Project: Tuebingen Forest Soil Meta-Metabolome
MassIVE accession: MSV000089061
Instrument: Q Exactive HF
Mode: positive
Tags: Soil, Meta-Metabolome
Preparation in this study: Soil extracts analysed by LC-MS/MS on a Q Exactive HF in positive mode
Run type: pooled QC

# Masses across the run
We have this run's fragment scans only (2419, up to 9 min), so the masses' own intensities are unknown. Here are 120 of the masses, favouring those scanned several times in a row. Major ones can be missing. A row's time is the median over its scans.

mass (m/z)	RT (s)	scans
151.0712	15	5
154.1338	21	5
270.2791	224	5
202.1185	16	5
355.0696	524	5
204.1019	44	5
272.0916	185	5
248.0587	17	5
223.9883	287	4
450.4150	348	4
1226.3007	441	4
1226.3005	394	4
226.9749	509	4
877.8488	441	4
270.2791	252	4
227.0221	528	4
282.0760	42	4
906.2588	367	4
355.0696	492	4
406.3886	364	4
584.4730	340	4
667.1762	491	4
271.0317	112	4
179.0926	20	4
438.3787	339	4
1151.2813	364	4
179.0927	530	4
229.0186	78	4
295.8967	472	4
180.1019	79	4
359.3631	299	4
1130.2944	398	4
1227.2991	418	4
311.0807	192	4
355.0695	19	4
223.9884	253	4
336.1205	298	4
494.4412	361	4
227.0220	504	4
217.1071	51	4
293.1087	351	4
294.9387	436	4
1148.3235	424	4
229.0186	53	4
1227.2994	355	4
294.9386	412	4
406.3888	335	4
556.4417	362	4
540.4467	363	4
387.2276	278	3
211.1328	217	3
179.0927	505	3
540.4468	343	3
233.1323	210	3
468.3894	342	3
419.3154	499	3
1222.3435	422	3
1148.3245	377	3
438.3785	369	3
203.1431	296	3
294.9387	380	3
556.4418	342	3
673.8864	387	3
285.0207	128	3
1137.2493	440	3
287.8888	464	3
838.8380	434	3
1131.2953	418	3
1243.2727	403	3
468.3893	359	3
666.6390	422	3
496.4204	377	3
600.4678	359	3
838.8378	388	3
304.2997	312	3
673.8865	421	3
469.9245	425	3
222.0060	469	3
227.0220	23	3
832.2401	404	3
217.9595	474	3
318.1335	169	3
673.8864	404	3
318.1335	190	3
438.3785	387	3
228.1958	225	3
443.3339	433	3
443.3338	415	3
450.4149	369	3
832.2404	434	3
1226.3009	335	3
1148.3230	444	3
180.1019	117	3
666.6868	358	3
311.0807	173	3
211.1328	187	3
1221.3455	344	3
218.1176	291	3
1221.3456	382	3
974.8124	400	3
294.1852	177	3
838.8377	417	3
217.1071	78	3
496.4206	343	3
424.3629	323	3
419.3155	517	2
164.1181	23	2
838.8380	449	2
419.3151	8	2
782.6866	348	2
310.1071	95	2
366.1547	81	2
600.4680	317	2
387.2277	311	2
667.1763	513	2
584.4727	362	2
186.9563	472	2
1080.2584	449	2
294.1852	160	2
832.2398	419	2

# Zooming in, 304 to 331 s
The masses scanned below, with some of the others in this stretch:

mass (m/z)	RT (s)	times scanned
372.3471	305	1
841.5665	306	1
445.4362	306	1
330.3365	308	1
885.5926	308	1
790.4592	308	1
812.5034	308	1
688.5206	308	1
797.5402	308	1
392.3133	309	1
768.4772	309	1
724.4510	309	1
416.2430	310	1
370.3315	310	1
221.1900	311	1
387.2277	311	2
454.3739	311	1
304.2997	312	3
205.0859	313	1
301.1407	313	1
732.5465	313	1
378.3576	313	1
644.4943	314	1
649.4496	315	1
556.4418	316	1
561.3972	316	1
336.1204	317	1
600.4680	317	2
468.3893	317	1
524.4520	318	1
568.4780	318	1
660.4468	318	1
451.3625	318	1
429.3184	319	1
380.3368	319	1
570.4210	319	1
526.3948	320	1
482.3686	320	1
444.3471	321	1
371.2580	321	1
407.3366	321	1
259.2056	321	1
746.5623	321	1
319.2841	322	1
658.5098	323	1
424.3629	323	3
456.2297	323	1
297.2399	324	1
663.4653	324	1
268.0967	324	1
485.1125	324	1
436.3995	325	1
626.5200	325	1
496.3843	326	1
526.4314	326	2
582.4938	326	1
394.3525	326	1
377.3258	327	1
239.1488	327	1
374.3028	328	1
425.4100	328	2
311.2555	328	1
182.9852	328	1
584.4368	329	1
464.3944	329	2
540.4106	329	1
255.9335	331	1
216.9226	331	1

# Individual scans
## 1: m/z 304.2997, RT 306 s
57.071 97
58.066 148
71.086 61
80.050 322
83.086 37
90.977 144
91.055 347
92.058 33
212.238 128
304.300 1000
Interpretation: [M]+ of C21H38N; a weak lead is Benzododecinium, CCCCCCCCCCCC[N+](C)(C)Cc1ccccc1 or something close to it. (p = 0.51).
Peak formulas, by exact mass: m/z 57.071 C4H9+; m/z 58.066 C3H8N+; m/z 71.086 C5H11+; m/z 80.050 C5H6N+; m/z 83.086 C6H11+; m/z 91.055 C7H7+; m/z 212.238 C14H30N+ (loss of C7H8); m/z 304.300 C21H38N+ precursor

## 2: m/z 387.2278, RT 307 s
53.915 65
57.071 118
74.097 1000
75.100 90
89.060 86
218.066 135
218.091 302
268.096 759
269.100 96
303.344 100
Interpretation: Likely formula C22H30N2O4 ([M+H]+, ion C22H31N2O4+). Some main peaks are unassigned, so the spectrum may be mixed.

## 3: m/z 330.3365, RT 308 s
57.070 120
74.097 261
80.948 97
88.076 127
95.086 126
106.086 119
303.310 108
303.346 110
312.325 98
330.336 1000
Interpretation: Composition C20H44NO2+; not identified further. (p = 0.99).
Peak formulas, by exact mass: m/z 57.070 C4H9+; m/z 74.097 C4H12N+; m/z 88.076 C4H10NO+; m/z 95.086 C7H11+; m/z 106.086 C4H12NO2+; m/z 330.336 C20H44NO2+ precursor

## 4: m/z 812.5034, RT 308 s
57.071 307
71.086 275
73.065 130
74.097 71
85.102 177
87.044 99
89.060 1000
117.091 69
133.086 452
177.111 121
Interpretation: [M+NH4]+ of C36H74O16S; a weak lead is CCCCCCCCCCCCOCCOCCOCCOCCOCCOCCOCCOCCOCCOCCOCCOCCOS(=O)(=O)O or something close to it. (p = 0.53).
Peak formulas, by exact mass: m/z 57.071 C4H9+; m/z 71.086 C5H11+; m/z 73.065 C4H9O+; m/z 85.102 C6H13+; m/z 87.044 C4H7O2+; m/z 89.060 C4H9O2+; m/z 117.091 C6H13O2+; m/z 133.086 C6H13O3+

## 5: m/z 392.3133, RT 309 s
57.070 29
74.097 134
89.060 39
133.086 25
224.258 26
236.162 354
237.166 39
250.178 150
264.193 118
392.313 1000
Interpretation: Composition C22H43NNaO3+; not identified further. This ion alone may not settle the call. (p = 0.98).
Peak formulas, by exact mass: m/z 57.070 C4H9+; m/z 74.097 C4H12N+; m/z 236.162 C12H23NNaO2+; m/z 250.178 C13H25NNaO2+; m/z 392.313 C22H43NNaO3+ precursor

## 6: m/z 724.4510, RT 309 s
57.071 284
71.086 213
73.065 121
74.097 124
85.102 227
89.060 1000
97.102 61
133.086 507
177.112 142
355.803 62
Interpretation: [M+NH4]+ of C32H66O14S; a weak lead is CCCCCCCCCCCCOCCOCCOCCOCCOCCOCCOCCOCCOCCOCCOS(=O)(=O)O or something close to it. (p = 0.60). Class: Organic sulfuric acids and derivatives.
Peak formulas, by exact mass: m/z 57.071 C4H9+; m/z 71.086 C5H11+; m/z 73.065 C4H9O+; m/z 85.102 C6H13+; m/z 89.060 C4H9O2+; m/z 97.102 C7H13+; m/z 133.086 C6H13O3+; m/z 177.112 C8H17O4+

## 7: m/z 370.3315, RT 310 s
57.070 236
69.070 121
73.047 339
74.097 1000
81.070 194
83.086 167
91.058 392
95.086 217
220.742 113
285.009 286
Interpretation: Composition C22H44NO3+; not identified further. (p = 1.00).
Peak formulas, by exact mass: m/z 57.070 C4H9+; m/z 69.070 C5H9+; m/z 74.097 C4H12N+; m/z 81.070 C6H9+; m/z 83.086 C6H11+; m/z 95.086 C7H11+

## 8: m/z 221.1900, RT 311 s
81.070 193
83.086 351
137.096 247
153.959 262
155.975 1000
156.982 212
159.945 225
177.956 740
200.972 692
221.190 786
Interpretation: Best ion formula, uncertain: C15H25O+. Some main peaks are unassigned, so the spectrum may be mixed.

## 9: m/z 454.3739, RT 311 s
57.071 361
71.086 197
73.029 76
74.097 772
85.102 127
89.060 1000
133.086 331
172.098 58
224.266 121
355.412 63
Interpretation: Best ion formula, uncertain: C23H52NO7+. (p = 0.78).
Peak formulas, by exact mass: m/z 57.071 C4H9+; m/z 71.086 C5H11+; m/z 73.029 C3H5O2+; m/z 85.102 C6H13+; m/z 89.060 C4H9O2+; m/z 133.086 C6H13O3+; m/z 172.098 C8H14NO3+

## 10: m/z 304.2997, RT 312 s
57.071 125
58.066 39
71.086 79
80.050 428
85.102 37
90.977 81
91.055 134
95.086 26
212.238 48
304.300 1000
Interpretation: [M]+ of C21H38N; a weak lead is Benzododecinium, CCCCCCCCCCCC[N+](C)(C)Cc1ccccc1 or something close to it. (p = 0.68).
Peak formulas, by exact mass: m/z 57.071 C4H9+; m/z 58.066 C3H8N+; m/z 71.086 C5H11+; m/z 80.050 C5H6N+; m/z 85.102 C6H13+; m/z 91.055 C7H7+; m/z 95.086 C7H11+; m/z 212.238 C14H30N+ (loss of C7H8); m/z 304.300 C21H38N+ precursor

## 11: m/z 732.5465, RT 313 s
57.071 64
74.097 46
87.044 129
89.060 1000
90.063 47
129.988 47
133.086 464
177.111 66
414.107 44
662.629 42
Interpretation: [M+NH4]+ of C36H74O13; a weak lead is CCCCCCCCCCCCOCCOCCOCCOCCOCCOCCOCCOCCOCCOCCOCCOCCO or something close to it. (p = 0.57). Class: Organooxygen compounds.
Peak formulas, by exact mass: m/z 57.071 C4H9+; m/z 87.044 C4H7O2+; m/z 89.060 C4H9O2+; m/z 133.086 C6H13O3+

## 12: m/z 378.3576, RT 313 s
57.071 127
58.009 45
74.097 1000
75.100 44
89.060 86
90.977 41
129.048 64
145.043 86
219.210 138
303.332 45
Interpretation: By mass alone: 89.060 C4H9O2+, 74.097 C4H12N+. Formula: undetermined. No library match.

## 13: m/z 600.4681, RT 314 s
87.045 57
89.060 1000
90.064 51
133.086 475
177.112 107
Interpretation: Likely Polidocanol, CCCCCCCCCCCCOCCOCCOCCOCCOCCOCCOCCOCCOCCO or a close isomer (C30H62O10, [M+NH4]+). (p = 0.85).
Peak formulas, by exact mass: m/z 87.045 C4H7O2+; m/z 89.060 C4H9O2+; m/z 133.086 C6H13O3+; m/z 177.112 C8H17O4+

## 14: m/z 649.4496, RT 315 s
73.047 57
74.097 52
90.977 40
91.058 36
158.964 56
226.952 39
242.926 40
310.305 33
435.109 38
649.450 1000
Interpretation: Composition C32H66NaO11+; not identified further. This ion alone may not settle the call.

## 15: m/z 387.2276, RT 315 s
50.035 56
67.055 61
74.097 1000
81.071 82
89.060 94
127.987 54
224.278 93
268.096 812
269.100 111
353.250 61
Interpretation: Likely formula C22H30N2O4 ([M+H]+, ion C22H31N2O4+). (p = 0.85).
Peak formulas, by exact mass: m/z 67.055 C5H7+; m/z 74.097 C4H12N+; m/z 81.071 C6H9+

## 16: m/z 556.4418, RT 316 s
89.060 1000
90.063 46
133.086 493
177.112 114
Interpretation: Likely Octaethylene glycol monododecyl ether, CCCCCCCCCCCCOCCOCCOCCOCCOCCOCCOCCOCCO or a close isomer (C28H58O9, [M+NH4]+). (p = 0.72). Class: Organooxygen compounds.
Peak formulas, by exact mass: m/z 89.060 C4H9O2+; m/z 133.086 C6H13O3+; m/z 177.112 C8H17O4+

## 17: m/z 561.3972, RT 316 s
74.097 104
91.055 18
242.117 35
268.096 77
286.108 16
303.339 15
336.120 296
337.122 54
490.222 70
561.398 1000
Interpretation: Appears at about the same time as scan 16, and together they fit one molecule, C28H58O9, as [M+NH4]+ there and [M+Na]+ here. That would make the ion C28H58NaO9+.

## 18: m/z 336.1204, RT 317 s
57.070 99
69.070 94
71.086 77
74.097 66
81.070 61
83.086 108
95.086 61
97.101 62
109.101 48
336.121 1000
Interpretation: [M+Na]+ of C18H19NO4, probably Coumarin 314, CCOC(=O)c1cc2cc3c4c(c2oc1=O)CCCN4CCC3. (p = 0.89). Class: Coumarins and derivatives. This ion alone may not settle the call.
Peak formulas, by exact mass: m/z 57.070 C4H9+; m/z 69.070 C5H9+; m/z 71.086 C5H11+; m/z 74.097 C4H12N+; m/z 81.070 C6H9+; m/z 83.086 C6H11+; m/z 95.086 C7H11+; m/z 97.101 C7H13+; m/z 109.101 C8H13+; m/z 336.121 C18H19NNaO4+ precursor

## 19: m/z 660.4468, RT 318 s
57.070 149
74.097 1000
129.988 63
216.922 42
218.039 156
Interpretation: By mass alone: 74.097 C4H12N+, 57.070 C4H9+. Formula: undetermined. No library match.

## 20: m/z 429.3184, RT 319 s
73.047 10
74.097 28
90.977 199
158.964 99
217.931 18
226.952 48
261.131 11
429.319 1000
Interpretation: Composition C22H46NaO6+; not identified further. This ion alone may not settle the call.

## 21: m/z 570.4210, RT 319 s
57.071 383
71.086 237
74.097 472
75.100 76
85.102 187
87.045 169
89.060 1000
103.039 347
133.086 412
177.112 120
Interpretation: Composition C28H60NO10+; not identified further. (p = 1.00). Class: Carboxylic acids and derivatives.
Peak formulas, by exact mass: m/z 57.071 C4H9+; m/z 71.086 C5H11+; m/z 85.102 C6H13+; m/z 87.045 C4H7O2+; m/z 89.060 C4H9O2+; m/z 103.039 C4H7O3+; m/z 133.086 C6H13O3+; m/z 177.112 C8H17O4+

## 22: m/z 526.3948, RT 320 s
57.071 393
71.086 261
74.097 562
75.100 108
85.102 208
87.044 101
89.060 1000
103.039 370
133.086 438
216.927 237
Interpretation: Composition C26H56NO9+; not identified further. (p = 0.96). Class: Carboxylic acids and derivatives.
Peak formulas, by exact mass: m/z 57.071 C4H9+; m/z 71.086 C5H11+; m/z 85.102 C6H13+; m/z 87.044 C4H7O2+; m/z 89.060 C4H9O2+; m/z 103.039 C4H7O3+; m/z 133.086 C6H13O3+

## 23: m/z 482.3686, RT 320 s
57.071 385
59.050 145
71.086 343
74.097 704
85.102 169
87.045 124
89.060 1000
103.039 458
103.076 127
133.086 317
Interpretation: Composition C24H52NO8+; not identified further. (p = 0.99).
Peak formulas, by exact mass: m/z 57.071 C4H9+; m/z 59.050 C3H7O+; m/z 71.086 C5H11+; m/z 85.102 C6H13+; m/z 87.045 C4H7O2+; m/z 89.060 C4H9O2+; m/z 103.039 C4H7O3+; m/z 103.076 C5H11O2+; m/z 133.086 C6H13O3+

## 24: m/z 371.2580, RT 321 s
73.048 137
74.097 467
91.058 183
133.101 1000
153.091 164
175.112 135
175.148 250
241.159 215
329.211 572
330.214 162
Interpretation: Composition C24H35O3+; not identified further. (p = 0.95).
Peak formulas, by exact mass: m/z 133.101 C10H13+; m/z 153.091 C9H13O2+; m/z 175.112 C12H15O+; m/z 175.148 C13H19+; m/z 241.159 C17H21O+

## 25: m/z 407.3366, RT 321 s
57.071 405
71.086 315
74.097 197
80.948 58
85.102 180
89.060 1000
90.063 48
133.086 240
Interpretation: Likely Laureth-5, CCCCCCCCCCCCOCCOCCOCCOCCOCCO or a close isomer (C22H46O6, [M+H]+). (p = 0.79). Class: Organooxygen compounds.
Peak formulas, by exact mass: m/z 57.071 C4H9+; m/z 71.086 C5H11+; m/z 85.102 C6H13+

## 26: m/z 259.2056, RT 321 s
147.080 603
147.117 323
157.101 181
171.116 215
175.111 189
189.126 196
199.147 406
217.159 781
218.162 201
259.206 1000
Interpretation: Composition C18H27O+; not identified further. (p = 0.99).
Peak formulas, by exact mass: m/z 147.080 C10H11O+; m/z 147.117 C11H15+; m/z 157.101 C12H13+; m/z 171.116 C13H15+ (loss of C5H12O); m/z 175.111 C12H15O+ (loss of C6H12); m/z 217.159 C15H21O+ (loss of C3H6); m/z 259.206 C18H27O+ precursor

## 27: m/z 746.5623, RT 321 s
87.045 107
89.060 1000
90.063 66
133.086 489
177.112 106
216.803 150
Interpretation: Likely formula C37H76O13 ([M+NH4]+, ion C37H80NO13+). (p = 0.87). Class: Organooxygen compounds.
Peak formulas, by exact mass: m/z 87.045 C4H7O2+; m/z 89.060 C4H9O2+; m/z 133.086 C6H13O3+; m/z 177.112 C8H17O4+
Ranked candidates for C37H76O13 [M+NH4]+: 0.46 CCCCCCCCCCCCCOCCOCCOCCOCCOCCOCCOCCOCCOCCOCCOCCOCCO; 0.04 CC(C)CCCCCCCCCCOCCOCCOCCOCCOCCOCCOCCOCCOCCOCCOCCOCCO; 0.50 other

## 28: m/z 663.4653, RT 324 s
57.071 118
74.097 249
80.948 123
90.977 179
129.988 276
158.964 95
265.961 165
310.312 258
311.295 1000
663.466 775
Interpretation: Likely formula C33H68O11 ([M+Na]+, ion C33H68NaO11+). This ion alone may not settle the call. (p = 0.72).
Peak formulas, by exact mass: m/z 57.071 C4H9+; m/z 311.295 C20H39O2+; m/z 663.466 C33H68NaO11+ precursor

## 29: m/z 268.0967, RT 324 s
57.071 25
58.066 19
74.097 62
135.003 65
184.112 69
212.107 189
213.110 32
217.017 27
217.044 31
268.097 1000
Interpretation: Best ion formula, uncertain: C16H14NO3+. Possibly formed in the source. (p = 0.87).
Peak formulas, by exact mass: m/z 184.112 C13H14N+ (loss of C3O3); m/z 212.107 C14H14NO+ (loss of C2O2); m/z 268.097 C16H14NO3+ precursor

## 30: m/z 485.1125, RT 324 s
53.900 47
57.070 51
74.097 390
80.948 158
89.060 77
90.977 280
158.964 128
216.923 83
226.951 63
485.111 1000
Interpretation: By mass alone: 89.060 C4H9O2+, 74.097 C4H12N+, 57.070 C4H9+. Commonly read as 89.060 (polyethylene glycol unit), though other structures fit. Formula: undetermined. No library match.

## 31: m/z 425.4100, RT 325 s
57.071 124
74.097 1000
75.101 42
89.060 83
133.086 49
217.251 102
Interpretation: Tentative formulas, best first: C26H53N2O2+ 0.61. The first would be C26H52N2O2 as [M+H]+. Under C26H53N2O2+: assigned ions: 74.097 C4H12N+, 57.071 C4H9+. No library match.

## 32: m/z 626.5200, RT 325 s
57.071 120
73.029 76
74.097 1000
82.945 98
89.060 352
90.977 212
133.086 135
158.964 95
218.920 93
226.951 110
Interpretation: Best ion formula, uncertain: C33H72NO9+. This spectrum alone may not be enough to confirm it. (p = 0.54).
Peak formulas, by exact mass: m/z 57.071 C4H9+; m/z 73.029 C3H5O2+

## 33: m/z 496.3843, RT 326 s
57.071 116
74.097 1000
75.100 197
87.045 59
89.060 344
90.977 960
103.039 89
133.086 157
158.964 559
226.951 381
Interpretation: Composition C25H54NO8+; not identified further. Some main peaks are unassigned, so the spectrum may be mixed.

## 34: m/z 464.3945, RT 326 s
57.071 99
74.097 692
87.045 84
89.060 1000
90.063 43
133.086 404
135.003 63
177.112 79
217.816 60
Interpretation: Composition C25H54NO6+; not identified further. This ion alone may not settle the call. (p = 0.91).
Peak formulas, by exact mass: m/z 57.071 C4H9+; m/z 74.097 C4H12N+; m/z 87.045 C4H7O2+

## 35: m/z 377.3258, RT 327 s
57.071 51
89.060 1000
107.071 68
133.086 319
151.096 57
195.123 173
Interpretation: [M+H]+ of C21H44O5; a weak lead is 2-[2-[2-(2-tridecoxyethoxy)ethoxy]ethoxy]ethanol, CCCCCCCCCCCCCOCCOCCOCCOCCO or something close to it. (p = 0.57). Class: Organooxygen compounds.
Peak formulas, by exact mass: m/z 57.071 C4H9+; m/z 107.071 C4H11O3+; m/z 151.096 C6H15O4+; m/z 195.123 C8H19O5+

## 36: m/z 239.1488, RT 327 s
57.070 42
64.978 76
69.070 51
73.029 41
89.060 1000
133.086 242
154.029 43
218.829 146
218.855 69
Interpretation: [M+H]+ of C10H22O6, probably pentaethylene glycol, OCCOCCOCCOCCOCCO. (p = 0.86).
Peak formulas, by exact mass: m/z 57.070 C4H9+; m/z 69.070 C5H9+; m/z 73.029 C3H5O2+; m/z 89.060 C4H9O2+; m/z 133.086 C6H13O3+
Ranked candidates for C10H22O6 [M+H]+: 0.86 pentaethylene glycol, OCCOCCOCCOCCOCCO; 0.14 other

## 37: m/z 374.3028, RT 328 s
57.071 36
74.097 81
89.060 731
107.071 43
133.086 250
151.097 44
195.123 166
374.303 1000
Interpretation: By mass alone: 151.097 C6H15O4+, 133.086 C6H13O3+, 107.071 C4H11O3+, 89.060 C4H9O2+. Commonly read as 133.086 (polyethylene glycol unit), 89.060 (polyethylene glycol unit), though other structures fit. Formula: undetermined. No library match.

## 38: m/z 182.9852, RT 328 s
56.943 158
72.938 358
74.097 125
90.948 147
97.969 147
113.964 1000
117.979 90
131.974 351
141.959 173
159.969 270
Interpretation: Likely inorganic or metal-containing ion. (p = 0.80)

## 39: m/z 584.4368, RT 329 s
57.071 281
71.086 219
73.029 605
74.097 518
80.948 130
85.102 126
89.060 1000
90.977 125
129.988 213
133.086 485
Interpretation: Composition C29H62NO10+; not identified further. (p = 0.97).
Peak formulas, by exact mass: m/z 57.071 C4H9+; m/z 71.086 C5H11+; m/z 73.029 C3H5O2+; m/z 85.102 C6H13+; m/z 89.060 C4H9O2+; m/z 133.086 C6H13O3+

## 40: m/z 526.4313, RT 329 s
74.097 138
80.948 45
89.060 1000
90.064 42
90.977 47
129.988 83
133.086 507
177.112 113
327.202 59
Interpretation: Best ion formula, uncertain: C27H60NO8+. (p = 0.62). Class: Organooxygen compounds.
Peak formulas, by exact mass: m/z 327.202 C14H31O8+
Ranked candidates for C27H56O8 [M+NH4]+: 0.24 CCCCCCCCCCCCCOCCOCCOCCOCCOCCOCCOCCO; 0.03 CC(C)CCCCCCCCCCOCCOCCOCCOCCOCCOCCOCCO; 0.03 CCCCCCCCCCCC(C)OCCOCCOCCOCCOCCOCCOCCO (in silico); 0.70 other

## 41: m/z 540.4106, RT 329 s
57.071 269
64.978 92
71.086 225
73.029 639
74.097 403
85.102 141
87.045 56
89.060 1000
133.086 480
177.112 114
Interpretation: Composition C27H58NO9+; not identified further. (p = 0.99).
Peak formulas, by exact mass: m/z 57.071 C4H9+; m/z 71.086 C5H11+; m/z 73.029 C3H5O2+; m/z 85.102 C6H13+; m/z 87.045 C4H7O2+; m/z 89.060 C4H9O2+; m/z 133.086 C6H13O3+; m/z 177.112 C8H17O4+

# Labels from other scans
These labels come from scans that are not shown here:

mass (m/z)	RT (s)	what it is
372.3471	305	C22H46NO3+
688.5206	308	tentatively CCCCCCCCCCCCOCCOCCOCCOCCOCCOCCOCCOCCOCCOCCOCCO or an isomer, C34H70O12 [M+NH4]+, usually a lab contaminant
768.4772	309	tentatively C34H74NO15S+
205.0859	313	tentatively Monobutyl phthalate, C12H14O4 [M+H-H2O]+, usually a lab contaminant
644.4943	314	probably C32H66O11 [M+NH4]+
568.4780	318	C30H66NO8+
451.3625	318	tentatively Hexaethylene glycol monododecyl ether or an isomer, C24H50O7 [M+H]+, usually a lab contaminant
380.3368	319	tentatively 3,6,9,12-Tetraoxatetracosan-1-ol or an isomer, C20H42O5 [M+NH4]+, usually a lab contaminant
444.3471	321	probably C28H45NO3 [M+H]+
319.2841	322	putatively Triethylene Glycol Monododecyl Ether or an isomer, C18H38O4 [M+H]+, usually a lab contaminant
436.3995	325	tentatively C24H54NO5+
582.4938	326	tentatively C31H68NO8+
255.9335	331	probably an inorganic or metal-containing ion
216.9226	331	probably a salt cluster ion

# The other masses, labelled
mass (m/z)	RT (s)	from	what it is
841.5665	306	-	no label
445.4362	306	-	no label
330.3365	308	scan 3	C20H44NO2+
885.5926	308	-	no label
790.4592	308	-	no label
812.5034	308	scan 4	tentatively CCCCCCCCCCCCOCCOCCOCCOCCOCCOCCOCCOCCOCCOCCOCCOCCOS(=O)(=O)O or an isomer, C36H74O16S [M+NH4]+, usually a lab contaminant
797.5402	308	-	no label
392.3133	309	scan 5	probably C22H43NNaO3+
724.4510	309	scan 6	tentatively CCCCCCCCCCCCOCCOCCOCCOCCOCCOCCOCCOCCOCCOCCOS(=O)(=O)O or an isomer, C32H66O14S [M+NH4]+, usually a lab contaminant
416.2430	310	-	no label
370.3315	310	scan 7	C22H44NO3+
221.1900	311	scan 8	tentatively C15H25O+ (the spectrum may be mixed)
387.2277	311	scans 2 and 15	probably C22H30N2O4 [M+H]+ (the spectrum may be mixed)
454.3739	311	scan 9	tentatively C23H52NO7+
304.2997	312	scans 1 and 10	tentatively Benzododecinium or an isomer, C21H38N [M]+, usually a lab contaminant
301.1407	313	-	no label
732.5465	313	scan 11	tentatively CCCCCCCCCCCCOCCOCCOCCOCCOCCOCCOCCOCCOCCOCCOCCOCCO or an isomer, C36H74O13 [M+NH4]+, usually a lab contaminant
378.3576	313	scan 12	no label
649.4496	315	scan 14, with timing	probably [M+Na]+ of the molecule that gives 644.4943 (C32H66O11)
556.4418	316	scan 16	likely Octaethylene glycol monododecyl ether or an isomer, C28H58O9 [M+NH4]+, usually a lab contaminant
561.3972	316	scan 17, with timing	probably [M+Na]+ of the molecule that gives 556.4418 (likely Octaethylene glycol monododecyl ether or an isomer), usually a lab contaminant
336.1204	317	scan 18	likely Coumarin 314, C18H19NO4 [M+Na]+, usually a lab contaminant
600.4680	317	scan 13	likely Polidocanol or an isomer, C30H62O10 [M+NH4]+, usually a lab contaminant
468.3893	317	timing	probably [M+NH4]+ of the molecule that gives 451.3625 (tentatively Hexaethylene glycol monododecyl ether or an isomer), usually a lab contaminant
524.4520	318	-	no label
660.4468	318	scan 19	no label
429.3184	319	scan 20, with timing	probably [M+Na]+ of the molecule that gives 407.3366 (likely Laureth-5 or an isomer), usually a lab contaminant
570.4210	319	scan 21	C28H60NO10+
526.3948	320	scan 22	C26H56NO9+
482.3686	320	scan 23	C24H52NO8+
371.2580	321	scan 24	C24H35O3+
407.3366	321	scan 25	likely Laureth-5 or an isomer, C22H46O6 [M+H]+, usually a lab contaminant
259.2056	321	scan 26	C18H27O+
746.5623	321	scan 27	probably C37H76O13 [M+NH4]+
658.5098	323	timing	probably [M+NH4]+ of the molecule that gives 663.4653 (C33H68O11)
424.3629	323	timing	probably [M+NH4]+ of the molecule that gives 407.3366 (likely Laureth-5 or an isomer), usually a lab contaminant
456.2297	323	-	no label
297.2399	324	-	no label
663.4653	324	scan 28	probably C33H68O11 [M+Na]+
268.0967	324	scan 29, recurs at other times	tentatively C16H14NO3+ (perhaps background, or a peak's tail)
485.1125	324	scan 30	no label
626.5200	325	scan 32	tentatively C33H72NO9+
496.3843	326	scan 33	probably C25H54NO8+ (the spectrum may be mixed)
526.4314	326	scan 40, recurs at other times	tentatively C27H60NO8+ (perhaps background, or a peak's tail)
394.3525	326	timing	probably [M+NH4]+ of the molecule that gives 377.3258 (C21H44O5), usually a lab contaminant
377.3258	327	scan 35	tentatively 2-[2-[2-(2-tridecoxyethoxy)ethoxy]ethoxy]ethanol or an isomer, C21H44O5 [M+H]+, usually a lab contaminant
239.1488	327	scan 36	likely pentaethylene glycol, C10H22O6 [M+H]+, usually a lab contaminant
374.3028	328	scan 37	no label
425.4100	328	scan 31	no label
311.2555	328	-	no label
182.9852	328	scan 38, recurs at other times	probably an inorganic or metal-containing ion (perhaps background, or a peak's tail)
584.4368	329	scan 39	C29H62NO10+
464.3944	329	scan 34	probably C25H54NO6+
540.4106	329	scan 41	C27H58NO9+

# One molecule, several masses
- At 314 s, 2 masses probably come from one molecule, C32H66O11: 644.4943 [M+NH4]+ and 649.4496 [M+Na]+.
- At 316 s, 2 masses probably come from one molecule, likely Octaethylene glycol monododecyl ether or an isomer (C28H58O9), usually a lab contaminant: 556.4418 [M+NH4]+ and 561.3972 [M+Na]+.
- At 318 s, 2 masses probably come from one molecule, tentatively Hexaethylene glycol monododecyl ether or an isomer (C24H50O7), usually a lab contaminant: 451.3625 [M+H]+ and 468.3893 [M+NH4]+.
- At 321 s, 3 masses probably come from one molecule, likely Laureth-5 or an isomer (C22H46O6), usually a lab contaminant: 407.3366 [M+H]+, 429.3184 [M+Na]+ and 424.3629 [M+NH4]+.
- At 324 s, 2 masses probably come from one molecule, C33H68O11: 663.4653 [M+Na]+ and 658.5098 [M+NH4]+.
- At 327 s, 2 masses probably come from one molecule, tentatively 2-[2-[2-(2-tridecoxyethoxy)ethoxy]ethoxy]ethanol or an isomer (C21H44O5), usually a lab contaminant: 377.3258 [M+H]+ and 394.3525 [M+NH4]+.